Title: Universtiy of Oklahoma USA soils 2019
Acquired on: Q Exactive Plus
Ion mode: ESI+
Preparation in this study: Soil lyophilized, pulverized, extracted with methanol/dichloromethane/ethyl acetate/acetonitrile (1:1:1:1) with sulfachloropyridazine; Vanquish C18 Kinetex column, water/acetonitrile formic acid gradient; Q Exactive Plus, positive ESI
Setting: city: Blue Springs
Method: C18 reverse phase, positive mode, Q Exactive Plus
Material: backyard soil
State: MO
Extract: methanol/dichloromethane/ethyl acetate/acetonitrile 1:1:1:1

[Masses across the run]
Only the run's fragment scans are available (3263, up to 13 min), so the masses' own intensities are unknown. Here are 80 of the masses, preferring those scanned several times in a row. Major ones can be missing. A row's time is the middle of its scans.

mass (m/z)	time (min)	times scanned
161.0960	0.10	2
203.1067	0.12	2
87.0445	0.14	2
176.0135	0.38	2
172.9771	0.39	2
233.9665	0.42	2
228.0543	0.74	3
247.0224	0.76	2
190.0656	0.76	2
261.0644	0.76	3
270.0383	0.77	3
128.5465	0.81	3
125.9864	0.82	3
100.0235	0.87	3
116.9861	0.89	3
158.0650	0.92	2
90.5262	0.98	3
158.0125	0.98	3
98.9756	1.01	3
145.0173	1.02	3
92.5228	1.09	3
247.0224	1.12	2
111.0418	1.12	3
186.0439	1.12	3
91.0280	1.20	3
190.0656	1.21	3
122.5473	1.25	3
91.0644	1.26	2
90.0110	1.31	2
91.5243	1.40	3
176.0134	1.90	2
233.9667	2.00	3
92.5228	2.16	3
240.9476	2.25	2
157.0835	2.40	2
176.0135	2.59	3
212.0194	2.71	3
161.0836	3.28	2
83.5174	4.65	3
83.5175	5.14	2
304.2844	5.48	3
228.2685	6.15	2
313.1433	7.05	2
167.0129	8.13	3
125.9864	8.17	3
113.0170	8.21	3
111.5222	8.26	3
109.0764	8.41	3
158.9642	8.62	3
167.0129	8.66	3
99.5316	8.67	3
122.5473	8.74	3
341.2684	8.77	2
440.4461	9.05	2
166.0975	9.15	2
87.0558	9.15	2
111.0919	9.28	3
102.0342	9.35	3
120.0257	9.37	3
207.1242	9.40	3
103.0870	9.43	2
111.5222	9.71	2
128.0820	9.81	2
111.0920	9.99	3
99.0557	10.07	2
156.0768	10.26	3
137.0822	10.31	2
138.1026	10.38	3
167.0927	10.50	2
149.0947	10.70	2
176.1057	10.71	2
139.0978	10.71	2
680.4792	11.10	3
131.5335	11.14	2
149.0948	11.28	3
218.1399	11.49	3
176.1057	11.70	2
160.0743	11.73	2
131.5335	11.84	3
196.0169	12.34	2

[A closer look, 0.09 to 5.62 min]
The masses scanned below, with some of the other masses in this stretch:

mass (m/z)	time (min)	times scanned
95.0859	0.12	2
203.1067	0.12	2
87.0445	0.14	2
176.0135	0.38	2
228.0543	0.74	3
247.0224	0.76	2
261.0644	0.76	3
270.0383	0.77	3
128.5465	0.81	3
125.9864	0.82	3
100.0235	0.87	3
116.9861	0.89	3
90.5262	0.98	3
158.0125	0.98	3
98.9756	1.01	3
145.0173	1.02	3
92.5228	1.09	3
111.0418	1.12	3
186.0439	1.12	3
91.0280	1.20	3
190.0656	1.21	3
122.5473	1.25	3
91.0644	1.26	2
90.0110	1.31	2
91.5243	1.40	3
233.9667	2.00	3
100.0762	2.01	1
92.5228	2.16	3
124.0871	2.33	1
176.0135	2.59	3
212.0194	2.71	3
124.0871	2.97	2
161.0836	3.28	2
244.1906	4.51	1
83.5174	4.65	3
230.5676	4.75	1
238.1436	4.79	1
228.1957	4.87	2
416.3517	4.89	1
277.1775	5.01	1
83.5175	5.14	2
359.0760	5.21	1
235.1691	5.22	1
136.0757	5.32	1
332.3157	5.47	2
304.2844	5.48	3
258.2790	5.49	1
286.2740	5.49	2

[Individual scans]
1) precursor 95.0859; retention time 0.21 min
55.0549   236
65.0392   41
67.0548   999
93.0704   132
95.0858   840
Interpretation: Ion formula C7H11+; adduct and structure open.
Structure candidates for C7H12O [M+H-H2O]+, most likely first: 0.13 2E,4Z-Heptadien-1-ol, CCC=CC=CCO; 0.87 not listed
Fragment ions: 95.0858 C7H11+ precursor; 67.0548 C5H7+ (C2H4 lost); 65.0392 C5H5+ (C2H6 lost); 55.0549 C4H7+ (C3H4 lost)

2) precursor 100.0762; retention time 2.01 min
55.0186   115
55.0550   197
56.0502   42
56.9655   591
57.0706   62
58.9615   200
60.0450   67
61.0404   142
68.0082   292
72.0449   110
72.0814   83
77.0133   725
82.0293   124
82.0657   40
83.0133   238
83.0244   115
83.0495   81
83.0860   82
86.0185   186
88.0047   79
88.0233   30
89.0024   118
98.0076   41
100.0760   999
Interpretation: Neutral losses: CO to 72.0814, C2H4 to 72.0449, CH3NO to 55.0550, C2H7N to 55.0186. Fragments with one fitting formula: 83.0495 C5H7O+, 82.0657 C5H8N+, 72.0814 C4H10N+, 72.0449 C3H6NO+, 60.0450 C2H6NO+, 56.0502 C3H6N+. Formula: undetermined. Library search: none.

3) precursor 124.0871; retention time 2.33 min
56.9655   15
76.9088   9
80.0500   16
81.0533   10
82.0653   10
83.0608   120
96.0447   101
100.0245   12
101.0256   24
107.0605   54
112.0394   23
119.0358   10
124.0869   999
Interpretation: Ion formula C6H10N3+; adduct and structure open. Likely class: Diazines.
Fragment ions: 124.0869 C6H10N3+ precursor; 107.0605 C6H7N2+ (NH3 lost); 83.0608 C4H7N2+ (C2H3N lost); 82.0653 C5H8N+ (CH2N2 lost); 80.0500 C5H6N+ (CH4N2 lost)

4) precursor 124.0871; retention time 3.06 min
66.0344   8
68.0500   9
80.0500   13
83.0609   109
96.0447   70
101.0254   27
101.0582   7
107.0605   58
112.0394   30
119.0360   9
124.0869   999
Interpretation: Ion formula C6H10N3+; adduct and structure open. Likely class: Diazines.
Fragment ions: 124.0869 C6H10N3+ precursor; 107.0605 C6H7N2+ (NH3 lost); 83.0609 C4H7N2+ (C2H3N lost); 80.0500 C5H6N+ (CH4N2 lost); 68.0500 C4H6N+ (C2H4N2 lost); 66.0344 C4H4N+ (C2H6N2 lost)

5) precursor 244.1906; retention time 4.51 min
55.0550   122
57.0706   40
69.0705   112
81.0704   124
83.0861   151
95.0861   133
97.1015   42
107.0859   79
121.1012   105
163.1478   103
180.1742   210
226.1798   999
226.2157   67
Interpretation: Ion C13H26NO3+, likely [M+H]+ of C13H25NO3; structure open. Likely class: Fatty Acyls.
Structure candidates for C13H25NO3 [M+H]+, most likely first: 0.21 13-amino-13-oxotridecanoic acid, NC(=O)CCCCCCCCCCCC(=O)O (in silico); 0.79 not listed
Fragment ions: 226.1798 C13H24NO2+ (H2O lost); 180.1742 C12H22N+ (CH2O2 + H2O lost); 163.1478 C12H19+; 121.1012 C9H13+; 107.0859 C8H11+; 97.1015 C7H13+; 95.0861 C7H11+; 83.0861 C6H11+; 81.0704 C6H9+; 69.0705 C5H9+; 57.0706 C4H9+; 55.0550 C4H7+

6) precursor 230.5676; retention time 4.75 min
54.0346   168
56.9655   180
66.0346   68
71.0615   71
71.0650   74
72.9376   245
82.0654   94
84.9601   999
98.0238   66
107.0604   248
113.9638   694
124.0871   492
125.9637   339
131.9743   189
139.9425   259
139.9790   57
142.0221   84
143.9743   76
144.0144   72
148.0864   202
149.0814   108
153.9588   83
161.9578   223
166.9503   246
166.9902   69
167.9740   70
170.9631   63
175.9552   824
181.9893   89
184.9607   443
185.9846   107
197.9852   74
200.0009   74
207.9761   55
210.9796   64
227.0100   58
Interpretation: Reads as inorganic or metal-containing ion.

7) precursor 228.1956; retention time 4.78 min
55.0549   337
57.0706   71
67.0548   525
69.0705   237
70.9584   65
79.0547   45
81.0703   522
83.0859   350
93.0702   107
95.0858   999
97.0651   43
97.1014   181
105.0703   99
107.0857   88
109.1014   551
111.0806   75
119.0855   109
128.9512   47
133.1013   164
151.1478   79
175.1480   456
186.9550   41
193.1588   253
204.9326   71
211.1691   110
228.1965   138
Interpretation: Ion formula C13H26NO2+; adduct and structure open.
Fragment ions: 228.1965 C13H26NO2+ precursor; 211.1691 C13H23O2+ (NH3 lost); 193.1588 C13H21O+ (H2O + NH3 lost); 175.1480 C13H19+ (2 H2O + NH3 lost); 151.1478 C11H19+ (C2H7NO2 lost); 133.1013 C10H13+; 119.0855 C9H11+; 111.0806 C7H11O+; 109.1014 C8H13+; 107.0857 C8H11+; 105.0703 C8H9+; 97.1014 C7H13+; 97.0651 C6H9O+; 95.0858 C7H11+; 93.0702 C7H9+; 83.0859 C6H11+; 81.0703 C6H9+; 79.0547 C6H7+; 69.0705 C5H9+; 67.0548 C5H7+; 57.0706 C4H9+; 55.0549 C4H7+

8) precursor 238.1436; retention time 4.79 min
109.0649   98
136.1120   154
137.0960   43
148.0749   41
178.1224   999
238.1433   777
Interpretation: Ion C13H20NO3+, likely [M+H]+ of C13H19NO3; structure open. Likely class: Azoles.
Fragment ions: 238.1433 C13H20NO3+ precursor; 178.1224 C11H16NO+ (C2H4O2 lost); 137.0960 C9H13O+; 136.1120 C9H14N+; 109.0649 C7H9O+

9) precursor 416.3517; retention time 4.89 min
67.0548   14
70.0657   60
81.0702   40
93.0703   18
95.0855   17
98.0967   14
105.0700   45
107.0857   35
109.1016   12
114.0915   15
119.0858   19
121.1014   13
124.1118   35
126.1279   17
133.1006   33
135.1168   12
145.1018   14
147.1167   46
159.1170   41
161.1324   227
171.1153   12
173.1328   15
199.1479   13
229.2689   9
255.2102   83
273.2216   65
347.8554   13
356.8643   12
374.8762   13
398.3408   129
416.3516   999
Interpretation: Likely Tomatidine, CC1CCC2(NC1)OC1CC3C4CCC5CC(O)CCC5(C)C4CCC3(C)C1C2C (C27H45NO2, [M+H]+). Likely class: Steroids and steroid derivatives.
Structure candidates for C27H45NO2 [M+H]+, most likely first: 0.83 Tomatidine, CC1CCC2(NC1)OC1CC3C4CCC5CC(O)CCC5(C)C4CCC3(C)C1C2C; 0.17 not listed
Fragment ions: 416.3516 C27H46NO2+ precursor; 273.2216 C19H29O+; 255.2102 C19H27+; 199.1479 C15H19+; 173.1328 C13H17+; 161.1324 C12H17+; 159.1170 C12H15+; 147.1167 C11H15+; 145.1018 C11H13+; 135.1168 C10H15+; 133.1006 C10H13+; 126.1279 C8H16N+; 124.1118 C8H14N+; 121.1014 C9H13+; 119.0858 C9H11+; 114.0915 C6H12NO+; 109.1016 C8H13+; 107.0857 C8H11+; 105.0700 C8H9+; 98.0967 C6H12N+; 95.0855 C7H11+; 93.0703 C7H9+; 81.0702 C6H9+; 70.0657 C4H8N+; 67.0548 C5H7+

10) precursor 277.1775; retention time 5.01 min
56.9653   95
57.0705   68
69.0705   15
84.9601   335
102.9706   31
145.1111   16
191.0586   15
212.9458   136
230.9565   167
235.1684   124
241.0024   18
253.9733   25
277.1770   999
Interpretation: Neutral losses: C2H2O to 235.1684. Fragments with one fitting formula: 57.0705 C4H9+. Formula: undetermined. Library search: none.

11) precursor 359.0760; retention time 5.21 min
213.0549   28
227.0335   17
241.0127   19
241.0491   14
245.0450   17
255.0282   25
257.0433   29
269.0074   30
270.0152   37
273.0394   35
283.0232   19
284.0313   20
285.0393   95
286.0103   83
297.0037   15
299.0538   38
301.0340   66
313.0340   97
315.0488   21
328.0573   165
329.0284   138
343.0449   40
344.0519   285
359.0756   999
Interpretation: [M+H]+ of C18H14O8; a weak lead is COc1cc2c(=O)oc3c(OC)c(OC)cc4c(=O)oc(c1OC)c2c34 or something close to it.
Structure candidates for C18H14O8 [M+H]+, most likely first: 0.14 COc1cc2c(=O)oc3c(OC)c(OC)cc4c(=O)oc(c1OC)c2c34; 0.86 not listed
Fragment ions: 359.0756 C18H15O8+ precursor; 344.0519 C17H12O8+•; 343.0449 C17H11O8+ (CH4 lost); 328.0573 C17H12O7+•; 313.0340 C16H9O7+ (C2H6O lost); 301.0340 C15H9O7+ (C3H6O lost); 285.0393 C15H9O6+ (C3H6O2 lost); 273.0394 C14H9O6+ (C4H6O2 lost); 245.0450 C13H9O5+; 241.0491 C14H9O4+; 227.0335 C13H7O4+; 213.0549 C13H9O3+

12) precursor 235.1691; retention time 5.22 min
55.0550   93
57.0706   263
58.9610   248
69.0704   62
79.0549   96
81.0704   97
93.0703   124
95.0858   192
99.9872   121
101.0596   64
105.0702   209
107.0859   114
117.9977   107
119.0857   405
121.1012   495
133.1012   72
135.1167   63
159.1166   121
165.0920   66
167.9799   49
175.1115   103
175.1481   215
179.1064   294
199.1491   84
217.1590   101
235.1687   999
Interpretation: Ion formula C15H23O2+; adduct and structure open.
Fragment ions: 235.1687 C15H23O2+ precursor; 217.1590 C15H21O+ (H2O lost); 199.1491 C15H19+ (2 H2O lost); 179.1064 C11H15O2+ (C4H8 lost); 175.1481 C13H19+ (C2H4O2 lost); 175.1115 C12H15O+ (C3H8O lost); 165.0920 C10H13O2+ (C5H10 lost); 159.1166 C12H15+ (C3H8O2 lost); 135.1167 C10H15+; 133.1012 C10H13+; 121.1012 C9H13+; 119.0857 C9H11+; 107.0859 C8H11+; 105.0702 C8H9+; 101.0596 C5H9O2+; 95.0858 C7H11+; 93.0703 C7H9+; 81.0704 C6H9+; 79.0549 C6H7+; 69.0704 C5H9+; 57.0706 C4H9+; 55.0550 C4H7+

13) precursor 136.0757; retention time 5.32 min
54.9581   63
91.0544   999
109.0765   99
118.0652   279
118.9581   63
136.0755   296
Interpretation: Ion formula C8H10NO+; adduct and structure open.
Fragment ions: 136.0755 C8H10NO+ precursor; 118.0652 C8H8N+ (H2O lost); 91.0544 C7H7+ (CH3NO lost)

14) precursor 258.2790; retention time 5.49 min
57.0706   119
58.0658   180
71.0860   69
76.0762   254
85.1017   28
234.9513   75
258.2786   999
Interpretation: Ion formula C16H36NO+; adduct and structure open.
Fragment ions: 258.2786 C16H36NO+ precursor; 85.1017 C6H13+; 76.0762 C3H10NO+; 71.0860 C5H11+; 58.0658 C3H8N+; 57.0706 C4H9+

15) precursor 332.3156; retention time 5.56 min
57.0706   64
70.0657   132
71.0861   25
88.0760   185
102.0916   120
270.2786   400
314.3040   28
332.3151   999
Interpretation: Ion C19H42NO3+, likely [M+H]+ of C19H41NO3; structure open. Likely class: Organonitrogen compounds.
Structure candidates for C19H41NO3 [M+H]+, most likely first: 0.20 CCCCCCCCCCCCCN(CCO)CCOCCO (in silico); 0.80 not listed
Fragment ions: 332.3151 C19H42NO3+ precursor; 270.2786 C17H36NO+ (C2H6O2 lost); 102.0916 C5H12NO+; 88.0760 C4H10NO+; 71.0861 C5H11+; 70.0657 C4H8N+; 57.0706 C4H9+

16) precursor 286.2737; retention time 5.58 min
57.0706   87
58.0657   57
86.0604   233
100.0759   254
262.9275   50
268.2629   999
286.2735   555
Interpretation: Ion C17H36NO2+, likely [M+H]+ of C17H35NO2; structure open.
Fragment ions: 286.2735 C17H36NO2+ precursor; 268.2629 C17H34NO+ (H2O lost); 100.0759 C5H10NO+; 86.0604 C4H8NO+; 58.0657 C3H8N+; 57.0706 C4H9+

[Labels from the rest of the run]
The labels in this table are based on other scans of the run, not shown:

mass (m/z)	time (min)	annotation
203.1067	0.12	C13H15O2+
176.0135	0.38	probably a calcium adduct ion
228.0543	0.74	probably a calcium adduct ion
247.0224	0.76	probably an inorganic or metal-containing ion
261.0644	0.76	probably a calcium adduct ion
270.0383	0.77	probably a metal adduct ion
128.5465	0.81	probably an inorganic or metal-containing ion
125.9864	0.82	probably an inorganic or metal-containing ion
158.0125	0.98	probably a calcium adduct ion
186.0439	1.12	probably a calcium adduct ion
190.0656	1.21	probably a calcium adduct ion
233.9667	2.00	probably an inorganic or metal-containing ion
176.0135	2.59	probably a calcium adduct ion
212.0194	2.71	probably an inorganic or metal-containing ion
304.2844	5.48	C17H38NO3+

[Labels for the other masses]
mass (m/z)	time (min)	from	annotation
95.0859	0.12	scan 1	C7H11+
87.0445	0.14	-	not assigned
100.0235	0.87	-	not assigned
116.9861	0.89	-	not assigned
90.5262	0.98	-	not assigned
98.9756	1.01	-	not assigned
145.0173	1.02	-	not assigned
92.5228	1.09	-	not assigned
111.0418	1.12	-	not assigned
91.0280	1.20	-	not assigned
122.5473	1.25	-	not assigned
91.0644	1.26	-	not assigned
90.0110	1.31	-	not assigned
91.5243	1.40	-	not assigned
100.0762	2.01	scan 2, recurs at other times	not assigned (perhaps background, or a peak's tail)
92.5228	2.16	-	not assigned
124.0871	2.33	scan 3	C6H10N3+
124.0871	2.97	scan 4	C6H10N3+
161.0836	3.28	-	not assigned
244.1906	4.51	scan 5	probably C13H25NO3 [M+H]+
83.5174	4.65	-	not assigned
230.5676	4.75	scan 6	probably an inorganic or metal-containing ion
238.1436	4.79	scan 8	probably C13H19NO3 [M+H]+
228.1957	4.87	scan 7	C13H26NO2+
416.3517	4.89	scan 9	likely Tomatidine, C27H45NO2 [M+H]+
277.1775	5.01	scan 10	not assigned
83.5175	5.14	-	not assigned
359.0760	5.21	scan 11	tentatively COc1cc2c(=O)oc3c(OC)c(OC)cc4c(=O)oc(c1OC)c2c34 or an isomer, C18H14O8 [M+H]+
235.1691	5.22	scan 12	C15H23O2+
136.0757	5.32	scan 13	C8H10NO+
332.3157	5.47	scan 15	probably C19H41NO3 [M+H]+
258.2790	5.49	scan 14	C16H36NO+
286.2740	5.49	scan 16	probably C17H35NO2 [M+H]+